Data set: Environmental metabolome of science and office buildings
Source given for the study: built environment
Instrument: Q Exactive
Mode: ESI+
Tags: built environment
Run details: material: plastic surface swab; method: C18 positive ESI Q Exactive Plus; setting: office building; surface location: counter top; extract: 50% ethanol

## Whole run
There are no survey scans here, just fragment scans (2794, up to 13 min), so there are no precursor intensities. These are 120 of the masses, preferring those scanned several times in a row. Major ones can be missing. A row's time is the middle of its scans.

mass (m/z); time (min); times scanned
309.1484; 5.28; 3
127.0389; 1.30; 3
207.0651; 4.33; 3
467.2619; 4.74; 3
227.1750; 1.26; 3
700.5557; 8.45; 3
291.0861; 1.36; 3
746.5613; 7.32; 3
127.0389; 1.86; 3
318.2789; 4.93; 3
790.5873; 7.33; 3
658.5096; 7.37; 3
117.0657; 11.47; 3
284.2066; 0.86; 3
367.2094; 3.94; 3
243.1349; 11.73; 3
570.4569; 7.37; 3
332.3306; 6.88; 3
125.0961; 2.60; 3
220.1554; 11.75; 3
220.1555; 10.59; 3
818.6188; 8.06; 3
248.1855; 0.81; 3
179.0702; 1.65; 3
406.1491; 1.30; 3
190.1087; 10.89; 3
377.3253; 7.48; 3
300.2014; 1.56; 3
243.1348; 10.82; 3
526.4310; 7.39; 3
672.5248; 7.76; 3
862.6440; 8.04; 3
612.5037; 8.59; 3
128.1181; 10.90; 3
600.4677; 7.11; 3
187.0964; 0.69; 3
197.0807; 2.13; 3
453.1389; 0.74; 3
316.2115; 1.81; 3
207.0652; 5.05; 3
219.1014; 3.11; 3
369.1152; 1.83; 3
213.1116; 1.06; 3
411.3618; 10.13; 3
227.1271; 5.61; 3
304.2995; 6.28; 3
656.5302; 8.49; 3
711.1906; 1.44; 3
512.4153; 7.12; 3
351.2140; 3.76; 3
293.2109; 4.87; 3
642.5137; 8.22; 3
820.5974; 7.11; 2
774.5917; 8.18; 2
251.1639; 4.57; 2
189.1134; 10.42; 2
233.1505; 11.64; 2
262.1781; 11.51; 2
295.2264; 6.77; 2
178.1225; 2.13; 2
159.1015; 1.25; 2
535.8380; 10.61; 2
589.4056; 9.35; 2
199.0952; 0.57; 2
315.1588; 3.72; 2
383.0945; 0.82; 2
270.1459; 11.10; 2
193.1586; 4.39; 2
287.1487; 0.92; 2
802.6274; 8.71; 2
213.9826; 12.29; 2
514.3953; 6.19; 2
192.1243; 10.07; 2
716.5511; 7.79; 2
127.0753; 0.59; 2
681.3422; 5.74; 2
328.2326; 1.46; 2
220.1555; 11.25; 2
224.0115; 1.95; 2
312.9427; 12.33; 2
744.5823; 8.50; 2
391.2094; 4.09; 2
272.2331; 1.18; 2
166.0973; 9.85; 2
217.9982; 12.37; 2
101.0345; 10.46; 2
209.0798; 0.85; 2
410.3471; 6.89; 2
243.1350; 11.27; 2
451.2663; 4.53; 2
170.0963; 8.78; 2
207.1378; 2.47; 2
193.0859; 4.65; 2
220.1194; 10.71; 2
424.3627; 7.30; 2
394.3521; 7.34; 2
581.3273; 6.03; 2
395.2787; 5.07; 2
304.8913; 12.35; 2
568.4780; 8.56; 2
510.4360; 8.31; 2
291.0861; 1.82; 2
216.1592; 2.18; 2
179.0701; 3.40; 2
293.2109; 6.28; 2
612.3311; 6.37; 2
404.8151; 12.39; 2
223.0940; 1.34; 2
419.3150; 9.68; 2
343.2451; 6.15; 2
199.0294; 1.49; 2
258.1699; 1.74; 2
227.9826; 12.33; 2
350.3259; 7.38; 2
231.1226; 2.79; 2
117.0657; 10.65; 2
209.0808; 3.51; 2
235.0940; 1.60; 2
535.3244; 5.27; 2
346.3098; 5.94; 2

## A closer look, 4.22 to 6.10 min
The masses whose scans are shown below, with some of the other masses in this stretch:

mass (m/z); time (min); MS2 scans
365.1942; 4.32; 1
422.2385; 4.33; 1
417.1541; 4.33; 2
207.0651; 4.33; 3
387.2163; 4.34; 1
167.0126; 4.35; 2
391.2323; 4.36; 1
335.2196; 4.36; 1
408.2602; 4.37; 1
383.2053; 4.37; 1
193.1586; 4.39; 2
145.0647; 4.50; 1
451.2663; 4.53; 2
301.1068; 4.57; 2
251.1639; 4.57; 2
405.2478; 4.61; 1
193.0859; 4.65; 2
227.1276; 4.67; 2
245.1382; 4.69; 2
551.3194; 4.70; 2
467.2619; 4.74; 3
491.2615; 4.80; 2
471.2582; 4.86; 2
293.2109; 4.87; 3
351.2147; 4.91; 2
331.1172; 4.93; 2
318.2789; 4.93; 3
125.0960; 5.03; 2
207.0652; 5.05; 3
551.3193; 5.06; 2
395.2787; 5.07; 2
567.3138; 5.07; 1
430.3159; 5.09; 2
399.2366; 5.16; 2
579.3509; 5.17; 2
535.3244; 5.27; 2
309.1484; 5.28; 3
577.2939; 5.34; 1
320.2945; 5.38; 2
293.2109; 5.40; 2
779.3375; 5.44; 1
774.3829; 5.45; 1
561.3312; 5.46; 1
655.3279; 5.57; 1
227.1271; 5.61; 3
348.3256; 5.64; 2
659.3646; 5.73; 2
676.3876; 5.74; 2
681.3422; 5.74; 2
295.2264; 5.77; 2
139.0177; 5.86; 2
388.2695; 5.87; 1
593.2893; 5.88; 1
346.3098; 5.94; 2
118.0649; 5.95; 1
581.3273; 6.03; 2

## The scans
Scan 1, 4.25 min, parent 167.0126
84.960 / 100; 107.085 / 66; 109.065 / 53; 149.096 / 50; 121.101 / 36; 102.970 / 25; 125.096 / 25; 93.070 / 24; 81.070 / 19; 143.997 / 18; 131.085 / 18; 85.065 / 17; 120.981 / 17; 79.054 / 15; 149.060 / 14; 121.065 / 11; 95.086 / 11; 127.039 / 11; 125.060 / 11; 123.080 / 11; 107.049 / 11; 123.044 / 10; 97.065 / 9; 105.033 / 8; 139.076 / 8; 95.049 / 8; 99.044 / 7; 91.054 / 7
Probably not a sample metabolite as such: calcium adduct ion, CaC5H7N2O2+.

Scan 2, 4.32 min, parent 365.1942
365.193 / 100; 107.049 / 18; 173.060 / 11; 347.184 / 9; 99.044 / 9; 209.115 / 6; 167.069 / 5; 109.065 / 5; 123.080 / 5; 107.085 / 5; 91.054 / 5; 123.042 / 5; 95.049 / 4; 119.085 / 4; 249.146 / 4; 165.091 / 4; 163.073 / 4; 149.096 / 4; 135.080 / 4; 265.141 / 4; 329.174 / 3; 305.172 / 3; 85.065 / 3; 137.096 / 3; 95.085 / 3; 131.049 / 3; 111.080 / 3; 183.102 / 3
Tentative composition C18H30NaO6+. A better scan would help confirm this.
Peak formulas, by exact mass:
- 85.065: C5H9O+
- 91.054: C7H7+
- 95.049: C6H7O+
- 95.085: C7H11+
- 99.044: C5H7O2+
- 107.049: C7H7O+
- 107.085: C8H11+
- 109.065: C7H9O+
- 111.080: C7H11O+
- 119.085: C9H11+
- 123.042: C5H8NaO2+
- 123.080: C8H11O+
- 131.049: C9H7O+
- 135.080: C9H11O+
- 137.096: C9H13O+
- 149.096: C10H13O+
- 163.073: C8H12NaO2+
- 165.091: C10H13O2+
- 167.069: C9H11O3+ (loss of C9H19NaO3)
- 173.060: C11H9O2+
- 183.102: C10H15O3+ (loss of C8H15NaO3)
- 209.115: C10H18NaO3+ (loss of C8H12O3)
- 249.146: C13H22NaO3+ (loss of C5H8O3)
- 265.141: C13H22NaO4+ (loss of C5H8O2)
- 305.172: C16H26NaO4+ (loss of C2H4O2)
- 347.184: C18H28NaO5+ (loss of H2O)
- 365.193: C18H30NaO6+ precursor

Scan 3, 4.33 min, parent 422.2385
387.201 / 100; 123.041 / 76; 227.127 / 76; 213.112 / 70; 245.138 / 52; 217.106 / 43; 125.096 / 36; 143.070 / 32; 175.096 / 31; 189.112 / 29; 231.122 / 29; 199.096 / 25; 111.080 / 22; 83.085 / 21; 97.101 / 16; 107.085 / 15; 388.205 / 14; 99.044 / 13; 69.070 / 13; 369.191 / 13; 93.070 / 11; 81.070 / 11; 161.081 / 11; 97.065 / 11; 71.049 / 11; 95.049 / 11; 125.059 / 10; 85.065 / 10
Tentative composition C19H36NO9+.
Peak formulas, by exact mass:
- 69.070: C5H9+
- 71.049: C4H7O+
- 81.070: C6H9+
- 83.085: C6H11+
- 85.065: C5H9O+
- 93.070: C7H9+
- 95.049: C6H7O+
- 97.065: C6H9O+
- 97.101: C7H13+
- 99.044: C5H7O2+
- 107.085: C8H11+
- 111.080: C7H11O+
- 125.059: C7H9O2+
- 125.096: C8H13O+
- 143.070: C7H11O3+
- 161.081: C7H13O4+
- 175.096: C8H15O4+
- 189.112: C9H17O4+
- 199.096: C10H15O4+
- 213.112: C11H17O4+
- 217.106: C10H17O5+
- 227.127: C12H19O4+ (loss of C7H17NO5)
- 231.122: C11H19O5+ (loss of C8H17NO4)
- 245.138: C12H21O5+ (loss of C7H15NO4)
- 369.191: C19H29O7+ (loss of 2 H2O + NH3)
- 387.201: C19H31O8+ (loss of H2O + NH3)

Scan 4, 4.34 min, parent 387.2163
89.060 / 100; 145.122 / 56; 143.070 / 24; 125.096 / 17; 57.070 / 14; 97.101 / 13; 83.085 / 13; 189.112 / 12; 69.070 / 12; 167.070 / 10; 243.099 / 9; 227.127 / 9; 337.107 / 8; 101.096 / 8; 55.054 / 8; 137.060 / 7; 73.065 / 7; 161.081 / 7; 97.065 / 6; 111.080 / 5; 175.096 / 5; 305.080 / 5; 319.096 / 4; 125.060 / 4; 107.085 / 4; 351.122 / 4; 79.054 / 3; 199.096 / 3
Tentative formulas, best first: C23H31O5+ 0.83. Under C23H31O5+: fragment formulas: 227.127 C12H19O4+, 189.112 C9H17O4+, 175.096 C8H15O4+, 167.070 C9H11O3+, 161.081 C7H13O4+, 145.122 C8H17O2+, 143.070 C7H11O3+, 137.060 C8H9O2+, 125.096 C8H13O+, 111.080 C7H11O+, 101.096 C6H13O+, 97.101 C7H13+, 97.065 C6H9O+, 83.085 C6H11+, 73.065 C4H9O+, 69.070 C5H9+, 57.070 C4H9+, 55.054 C4H7+. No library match.

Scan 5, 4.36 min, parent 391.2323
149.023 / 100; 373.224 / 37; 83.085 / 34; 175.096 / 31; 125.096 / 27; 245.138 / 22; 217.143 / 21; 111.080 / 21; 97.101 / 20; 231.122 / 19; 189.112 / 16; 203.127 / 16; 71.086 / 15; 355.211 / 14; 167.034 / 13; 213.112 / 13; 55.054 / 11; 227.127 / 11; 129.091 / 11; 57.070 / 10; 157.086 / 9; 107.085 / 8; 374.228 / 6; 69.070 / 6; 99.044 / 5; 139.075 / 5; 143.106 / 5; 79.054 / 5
Tentative composition C19H35O8+.
Peak formulas, by exact mass:
- 55.054: C4H7+
- 57.070: C4H9+
- 69.070: C5H9+
- 71.086: C5H11+
- 79.054: C6H7+
- 83.085: C6H11+
- 97.101: C7H13+
- 99.044: C5H7O2+
- 107.085: C8H11+
- 111.080: C7H11O+
- 125.096: C8H13O+
- 129.091: C7H13O2+
- 139.075: C8H11O2+
- 143.106: C8H15O2+
- 149.023: C8H5O3+
- 157.086: C8H13O3+
- 167.034: C8H7O4+
- 175.096: C8H15O4+
- 189.112: C9H17O4+
- 203.127: C10H19O4+ (loss of C9H16O4)
- 213.112: C11H17O4+ (loss of C8H18O4)
- 217.143: C11H21O4+ (loss of C8H14O4)
- 227.127: C12H19O4+ (loss of C7H16O4)
- 231.122: C11H19O5+ (loss of C8H16O3)
- 245.138: C12H21O5+ (loss of C7H14O3)
- 355.211: C19H31O6+ (loss of 2 H2O)

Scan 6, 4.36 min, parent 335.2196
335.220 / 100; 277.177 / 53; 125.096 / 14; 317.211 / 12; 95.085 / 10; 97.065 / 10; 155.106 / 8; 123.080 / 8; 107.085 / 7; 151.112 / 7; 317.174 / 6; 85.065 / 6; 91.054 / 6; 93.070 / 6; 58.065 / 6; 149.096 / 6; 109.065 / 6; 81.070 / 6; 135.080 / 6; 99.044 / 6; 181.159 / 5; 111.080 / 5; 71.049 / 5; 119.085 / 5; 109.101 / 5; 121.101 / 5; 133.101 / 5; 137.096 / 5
Tentative composition C18H32NaO4+. This spectrum alone may not be enough to confirm it.
Peak formulas, by exact mass:
- 71.049: C4H7O+
- 81.070: C6H9+
- 85.065: C5H9O+
- 91.054: C7H7+
- 93.070: C7H9+
- 95.085: C7H11+
- 97.065: C6H9O+
- 99.044: C5H7O2+
- 107.085: C8H11+
- 109.065: C7H9O+
- 109.101: C8H13+
- 111.080: C7H11O+
- 119.085: C9H11+
- 121.101: C9H13+
- 123.080: C8H11O+
- 125.096: C8H13O+
- 133.101: C10H13+
- 135.080: C9H11O+
- 137.096: C9H13O+ (loss of C9H19NaO3)
- 149.096: C10H13O+
- 151.112: C10H15O+ (loss of C8H17NaO3)
- 155.106: C9H15O2+ (loss of C9H17NaO2)
- 181.159: C12H21O+ (loss of C6H11NaO3)
- 277.177: C15H26NaO3+ (loss of C3H6O)
- 335.220: C18H32NaO4+ precursor

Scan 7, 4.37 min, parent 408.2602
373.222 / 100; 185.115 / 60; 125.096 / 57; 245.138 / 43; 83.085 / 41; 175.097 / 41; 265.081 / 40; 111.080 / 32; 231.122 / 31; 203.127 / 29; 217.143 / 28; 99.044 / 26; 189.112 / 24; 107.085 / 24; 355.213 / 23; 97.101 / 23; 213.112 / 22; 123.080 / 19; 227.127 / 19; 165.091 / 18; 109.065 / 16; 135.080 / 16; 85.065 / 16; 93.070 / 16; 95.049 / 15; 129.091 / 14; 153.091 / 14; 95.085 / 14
C19H38NO8+; most likely C19H34O8 as [M+NH4]+. No structure assigned. A better scan would help confirm this.
Peak formulas, by exact mass:
- 83.085: C6H11+
- 85.065: C5H9O+
- 93.070: C7H9+
- 95.049: C6H7O+
- 95.085: C7H11+
- 97.101: C7H13+
- 99.044: C5H7O2+
- 107.085: C8H11+
- 109.065: C7H9O+
- 111.080: C7H11O+
- 123.080: C8H11O+
- 125.096: C8H13O+
- 129.091: C7H13O2+
- 135.080: C9H11O+
- 153.091: C9H13O2+
- 165.091: C10H13O2+
- 175.097: C8H15O4+
- 189.112: C9H17O4+
- 203.127: C10H19O4+
- 213.112: C11H17O4+
- 217.143: C11H21O4+ (loss of C8H17NO4)
- 231.122: C11H19O5+ (loss of C8H19NO3)
- 245.138: C12H21O5+ (loss of C7H17NO3)
- 373.222: C19H33O7+ (loss of H2O + NH3)

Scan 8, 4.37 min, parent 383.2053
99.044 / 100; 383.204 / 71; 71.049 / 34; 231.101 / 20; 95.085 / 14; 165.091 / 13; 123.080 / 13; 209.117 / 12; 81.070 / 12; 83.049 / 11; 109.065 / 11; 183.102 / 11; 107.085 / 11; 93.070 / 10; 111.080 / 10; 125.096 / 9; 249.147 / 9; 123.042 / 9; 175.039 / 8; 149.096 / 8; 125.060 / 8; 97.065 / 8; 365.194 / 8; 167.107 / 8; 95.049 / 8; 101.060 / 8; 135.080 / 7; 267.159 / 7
Tentative formulas, best first: C20H31O7+ 0.72. Under C20H31O7+: fragment formulas: 267.159 C15H23O4+, 209.117 C12H17O3+, 183.102 C10H15O3+, 175.039 C10H7O3+, 167.107 C10H15O2+, 165.091 C10H13O2+, 149.096 C10H13O+, 135.080 C9H11O+, 125.096 C8H13O+, 125.060 C7H9O2+, 123.080 C8H11O+, 111.080 C7H11O+, 109.065 C7H9O+, 107.085 C8H11+, 101.060 C5H9O2+, 99.044 C5H7O2+, 97.065 C6H9O+, 95.085 C7H11+, 95.049 C6H7O+, 93.070 C7H9+, 83.049 C5H7O+, 81.070 C6H9+, 71.049 C4H7O+. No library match.

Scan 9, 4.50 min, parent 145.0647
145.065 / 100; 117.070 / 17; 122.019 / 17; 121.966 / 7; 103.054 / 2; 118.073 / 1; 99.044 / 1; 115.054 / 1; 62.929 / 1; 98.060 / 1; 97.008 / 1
Tentative composition C10H9O+. Another ion of the same compound would help confirm this.

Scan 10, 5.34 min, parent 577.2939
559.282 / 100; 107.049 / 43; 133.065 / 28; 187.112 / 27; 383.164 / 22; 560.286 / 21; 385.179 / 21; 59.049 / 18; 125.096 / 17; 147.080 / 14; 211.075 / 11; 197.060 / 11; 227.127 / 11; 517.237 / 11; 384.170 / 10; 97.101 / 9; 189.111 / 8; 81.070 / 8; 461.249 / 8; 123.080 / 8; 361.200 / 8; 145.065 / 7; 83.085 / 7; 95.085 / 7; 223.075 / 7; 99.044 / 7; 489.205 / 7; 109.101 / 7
The ion is best explained as C38H41O5+.
Peak formulas, by exact mass:
- 59.049: C3H7O+
- 81.070: C6H9+
- 83.085: C6H11+
- 95.085: C7H11+
- 97.101: C7H13+
- 99.044: C5H7O2+
- 107.049: C7H7O+
- 109.101: C8H13+
- 123.080: C8H11O+
- 125.096: C8H13O+
- 133.065: C9H9O+
- 145.065: C10H9O+
- 147.080: C10H11O+
- 187.112: C13H15O+
- 189.111: C9H17O4+
- 197.060: C13H9O2+
- 211.075: C14H11O2+
- 223.075: C15H11O2+
- 227.127: C12H19O4+
- 361.200: C21H29O5+
- 383.164: C26H23O3+ (loss of C12H18O2)
- 385.179: C26H25O3+ (loss of C12H16O2)
- 489.205: C33H29O4+ (loss of C5H12O)
- 517.237: C35H33O4+ (loss of C3H8O)
- 559.282: C38H39O4+ (loss of H2O)

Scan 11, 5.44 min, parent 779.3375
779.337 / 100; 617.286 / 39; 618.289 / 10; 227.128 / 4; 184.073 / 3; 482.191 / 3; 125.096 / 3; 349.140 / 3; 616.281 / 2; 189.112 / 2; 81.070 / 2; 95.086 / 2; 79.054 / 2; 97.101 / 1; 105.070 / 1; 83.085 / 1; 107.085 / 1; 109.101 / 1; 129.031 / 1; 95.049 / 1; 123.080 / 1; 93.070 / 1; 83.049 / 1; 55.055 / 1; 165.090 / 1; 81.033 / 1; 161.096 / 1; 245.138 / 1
Precursor loses C6H10O5 to 617.286. By mass alone: 125.096 C8H13O+. Formula: undetermined. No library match.

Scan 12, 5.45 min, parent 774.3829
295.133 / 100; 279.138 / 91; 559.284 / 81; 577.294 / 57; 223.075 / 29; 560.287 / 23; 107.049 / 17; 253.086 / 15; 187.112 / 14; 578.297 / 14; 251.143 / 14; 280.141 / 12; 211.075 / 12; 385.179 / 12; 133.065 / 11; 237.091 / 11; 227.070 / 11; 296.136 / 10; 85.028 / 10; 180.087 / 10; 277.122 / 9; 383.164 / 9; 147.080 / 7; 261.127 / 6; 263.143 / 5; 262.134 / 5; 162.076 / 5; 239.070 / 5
By mass alone: 162.076 C6H12NO4+, 107.049 C7H7O+, 85.028 C4H5O2+. Formula: undetermined. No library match.

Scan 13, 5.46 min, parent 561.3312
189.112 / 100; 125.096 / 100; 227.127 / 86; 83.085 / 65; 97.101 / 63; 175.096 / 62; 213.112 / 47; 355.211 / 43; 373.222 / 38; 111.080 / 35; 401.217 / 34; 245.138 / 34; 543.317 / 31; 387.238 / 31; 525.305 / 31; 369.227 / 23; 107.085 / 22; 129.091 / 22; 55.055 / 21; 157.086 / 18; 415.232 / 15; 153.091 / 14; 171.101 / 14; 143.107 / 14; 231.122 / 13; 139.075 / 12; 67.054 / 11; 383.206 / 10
Level 4: C27H41FN8O4 | [M+H]+.
Peak formulas, by exact mass:
- 55.055: C4H7+
- 67.054: C5H7+
- 83.085: C6H11+
- 97.101: C7H13+
- 107.085: C8H11+
- 111.080: C7H11O+
- 125.096: C8H13O+
- 129.091: C7H13O2+
- 139.075: C8H11O2+
- 143.107: C8H15O2+
- 153.091: C9H13O2+
- 157.086: C8H13O3+
- 171.101: C9H15O3+
- 175.096: C8H15O4+
- 189.112: C9H17O4+
- 213.112: C11H17O4+
- 227.127: C12H19O4+
- 231.122: C10H13N7+•
- 245.138: C11H15N7+•
- 355.211: C18H25N7O+•
- 415.232: C20H29N7O3+•
- 525.305: C27H39N7O4+•

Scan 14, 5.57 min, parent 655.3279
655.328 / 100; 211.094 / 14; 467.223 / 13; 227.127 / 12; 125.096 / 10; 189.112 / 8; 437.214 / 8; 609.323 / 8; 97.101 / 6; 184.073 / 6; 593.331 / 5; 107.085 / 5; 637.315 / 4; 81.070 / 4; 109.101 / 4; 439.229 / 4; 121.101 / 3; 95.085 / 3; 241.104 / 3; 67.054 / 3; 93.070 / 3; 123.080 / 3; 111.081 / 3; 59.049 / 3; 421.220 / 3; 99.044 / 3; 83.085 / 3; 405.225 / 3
Level 4: C31H40F2N10O4 | [M+H]+.
Peak formulas, by exact mass:
- 59.049: C3H7O+
- 67.054: C5H7+
- 81.070: C6H9+
- 83.085: C6H11+
- 93.070: C7H9+
- 95.085: C7H11+
- 97.101: C7H13+
- 99.044: C5H7O2+
- 107.085: C8H11+
- 109.101: C8H13+
- 111.081: C7H11O+
- 121.101: C9H13+
- 123.080: C8H11O+
- 125.096: C8H13O+
- 189.112: C9H17O4+
- 227.127: C12H19O4+
- 593.331: C29H41N10O4+ (loss of C2F2)
- 609.323: C30H39F2N10O2+ (loss of CH2O2)
- 637.315: C31H39F2N10O3+ (loss of H2O)
- 655.328: C31H41F2N10O4+ precursor

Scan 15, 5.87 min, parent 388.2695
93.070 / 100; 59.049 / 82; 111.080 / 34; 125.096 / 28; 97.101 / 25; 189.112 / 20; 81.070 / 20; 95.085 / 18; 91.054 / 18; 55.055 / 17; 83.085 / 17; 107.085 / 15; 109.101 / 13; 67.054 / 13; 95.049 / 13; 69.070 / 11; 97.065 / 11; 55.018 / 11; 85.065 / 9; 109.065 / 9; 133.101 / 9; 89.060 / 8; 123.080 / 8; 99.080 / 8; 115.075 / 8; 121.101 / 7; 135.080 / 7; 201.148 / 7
C20H38NO6+; most likely C20H34O6 as [M+NH4]+. No structure assigned.
Peak formulas, by exact mass:
- 55.018: C3H3O+
- 55.055: C4H7+
- 59.049: C3H7O+
- 67.054: C5H7+
- 69.070: C5H9+
- 81.070: C6H9+
- 83.085: C6H11+
- 85.065: C5H9O+
- 89.060: C4H9O2+
- 91.054: C7H7+
- 93.070: C7H9+
- 95.049: C6H7O+
- 95.085: C7H11+
- 97.065: C6H9O+
- 97.101: C7H13+
- 99.080: C6H11O+
- 107.085: C8H11+
- 109.065: C7H9O+
- 109.101: C8H13+
- 111.080: C7H11O+
- 115.075: C6H11O2+
- 121.101: C9H13+
- 123.080: C8H11O+
- 125.096: C8H13O+
- 133.101: C10H13+
- 135.080: C9H11O+
- 189.112: C9H17O4+ (loss of C11H21NO2)
- 201.148: C11H21O3+ (loss of C9H17NO3)

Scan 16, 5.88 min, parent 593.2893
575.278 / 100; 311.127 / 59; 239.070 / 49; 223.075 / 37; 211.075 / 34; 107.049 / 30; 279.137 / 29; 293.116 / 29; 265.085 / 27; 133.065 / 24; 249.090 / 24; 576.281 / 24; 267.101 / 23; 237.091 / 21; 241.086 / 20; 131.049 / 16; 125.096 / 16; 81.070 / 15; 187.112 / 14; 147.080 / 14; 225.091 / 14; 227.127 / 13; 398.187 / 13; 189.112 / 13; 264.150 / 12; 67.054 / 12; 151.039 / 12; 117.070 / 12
Tentative composition C38H41O6+.
Peak formulas, by exact mass:
- 67.054: C5H7+
- 81.070: C6H9+
- 107.049: C7H7O+
- 117.070: C9H9+
- 125.096: C8H13O+
- 131.049: C9H7O+
- 133.065: C9H9O+
- 147.080: C10H11O+
- 151.039: C8H7O3+
- 187.112: C13H15O+
- 189.112: C9H17O4+
- 211.075: C14H11O2+
- 223.075: C15H11O2+
- 225.091: C15H13O2+
- 227.127: C12H19O4+
- 237.091: C16H13O2+
- 239.070: C15H11O3+
- 241.086: C15H13O3+
- 249.090: C17H13O2+
- 264.150: C19H20O+•
- 265.085: C17H13O3+
- 267.101: C17H15O3+
- 279.137: C19H19O2+
- 293.116: C19H17O3+
- 311.127: C19H19O4+
- 398.187: C27H26O3+•
- 575.278: C38H39O5+ (loss of H2O)

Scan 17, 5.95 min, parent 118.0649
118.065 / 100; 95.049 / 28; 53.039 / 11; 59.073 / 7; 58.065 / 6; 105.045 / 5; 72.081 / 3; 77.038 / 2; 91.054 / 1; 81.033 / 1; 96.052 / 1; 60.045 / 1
The ion is C8H8N+.

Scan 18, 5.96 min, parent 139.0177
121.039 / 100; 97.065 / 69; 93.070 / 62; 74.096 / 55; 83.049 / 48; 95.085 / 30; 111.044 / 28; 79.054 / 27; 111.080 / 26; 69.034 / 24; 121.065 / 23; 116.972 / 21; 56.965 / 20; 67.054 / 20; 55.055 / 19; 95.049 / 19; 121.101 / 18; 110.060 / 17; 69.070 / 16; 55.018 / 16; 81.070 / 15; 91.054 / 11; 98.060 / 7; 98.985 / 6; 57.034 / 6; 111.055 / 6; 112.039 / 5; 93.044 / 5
By mass alone: 57.034 C3H5O+, 55.055 C4H7+. Formula: undetermined. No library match.

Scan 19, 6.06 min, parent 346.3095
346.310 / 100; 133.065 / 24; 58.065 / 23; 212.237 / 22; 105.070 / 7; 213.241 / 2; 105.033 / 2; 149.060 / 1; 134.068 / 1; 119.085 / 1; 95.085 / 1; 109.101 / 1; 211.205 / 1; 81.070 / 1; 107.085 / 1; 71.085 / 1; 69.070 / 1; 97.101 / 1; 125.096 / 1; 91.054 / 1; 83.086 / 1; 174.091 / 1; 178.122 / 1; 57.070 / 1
C23H40NO+; most likely C23H40NO as [M]+. No structure assigned.
Peak formulas, by exact mass:
- 58.065: C3H8N+
- 95.085: C7H11+
- 105.033: C7H5O+
- 105.070: C8H9+
- 119.085: C9H11+
- 133.065: C9H9O+
- 212.237: C14H30N+ (loss of C9H10O)
- 346.310: C23H40NO+ precursor
Possible structures for C23H40NO [M]+ (probability):
- CCCCCCCCCCCC[N+](C)(C)Cc1ccc(C(C)=O)cc1 (in silico) 20%
- dodecyl-dimethyl-[(2R)-1-oxo-1-phenylpropan-2-yl]azanium, CCCCCCCCCCCC[N+](C)(C)C(C)C(=O)c1ccccc1 3%
- something else 77%

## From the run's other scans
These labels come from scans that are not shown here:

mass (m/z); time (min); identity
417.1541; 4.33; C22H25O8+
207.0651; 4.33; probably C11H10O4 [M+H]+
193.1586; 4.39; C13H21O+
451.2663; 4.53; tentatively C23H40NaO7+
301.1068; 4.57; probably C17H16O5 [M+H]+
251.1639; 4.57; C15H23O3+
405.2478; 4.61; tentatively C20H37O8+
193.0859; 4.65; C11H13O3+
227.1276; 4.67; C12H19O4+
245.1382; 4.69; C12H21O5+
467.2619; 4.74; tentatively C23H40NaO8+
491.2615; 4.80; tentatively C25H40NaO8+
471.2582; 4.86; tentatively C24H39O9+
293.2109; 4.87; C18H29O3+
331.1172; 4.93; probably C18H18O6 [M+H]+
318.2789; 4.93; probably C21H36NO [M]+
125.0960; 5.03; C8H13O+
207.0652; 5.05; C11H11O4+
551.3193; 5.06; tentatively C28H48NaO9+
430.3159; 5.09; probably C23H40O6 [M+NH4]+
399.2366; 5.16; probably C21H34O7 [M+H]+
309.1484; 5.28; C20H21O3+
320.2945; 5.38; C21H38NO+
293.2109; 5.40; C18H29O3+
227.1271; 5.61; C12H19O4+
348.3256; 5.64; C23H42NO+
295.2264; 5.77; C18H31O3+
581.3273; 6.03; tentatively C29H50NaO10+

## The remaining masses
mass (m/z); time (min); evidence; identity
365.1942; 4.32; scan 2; tentatively C18H30NaO6+
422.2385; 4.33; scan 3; tentatively C19H36NO9+
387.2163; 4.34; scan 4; unknown
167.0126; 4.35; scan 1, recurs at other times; probably a calcium adduct ion (perhaps background, or a peak's tail)
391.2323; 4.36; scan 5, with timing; probably [M+H]+ of the molecule that gives 408.2602 (C19H34O8)
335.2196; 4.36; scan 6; tentatively C18H32NaO4+
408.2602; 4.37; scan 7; probably C19H34O8 [M+NH4]+
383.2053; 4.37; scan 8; unknown
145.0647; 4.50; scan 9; tentatively C10H9O+
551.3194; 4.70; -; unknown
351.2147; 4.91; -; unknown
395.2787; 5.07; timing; probably [M+H-H2O]+ of the molecule that gives 430.3159 (C23H40O6)
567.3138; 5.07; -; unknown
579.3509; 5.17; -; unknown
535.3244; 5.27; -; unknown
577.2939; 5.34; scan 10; C38H41O5+
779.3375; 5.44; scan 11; unknown
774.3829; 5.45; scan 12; unknown
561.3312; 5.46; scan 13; probably C27H41FN8O4 [M+H]+
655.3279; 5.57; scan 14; probably C31H40F2N10O4 [M+H]+
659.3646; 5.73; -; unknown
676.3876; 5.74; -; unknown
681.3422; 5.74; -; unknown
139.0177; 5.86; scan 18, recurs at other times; unknown (perhaps background, or a peak's tail)
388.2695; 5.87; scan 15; probably C20H34O6 [M+NH4]+
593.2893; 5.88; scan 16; tentatively C38H41O6+
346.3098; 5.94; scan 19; probably C23H40NO [M]+
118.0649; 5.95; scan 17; probably C8H8N+

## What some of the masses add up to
- At 4.37 min, 2 masses probably come from one molecule, C19H34O8: 408.2602 [M+NH4]+ and 391.2323 [M+H]+.
- At 5.09 min, 2 masses probably come from one molecule, C23H40O6: 430.3159 [M+NH4]+ and 395.2787 [M+H-H2O]+.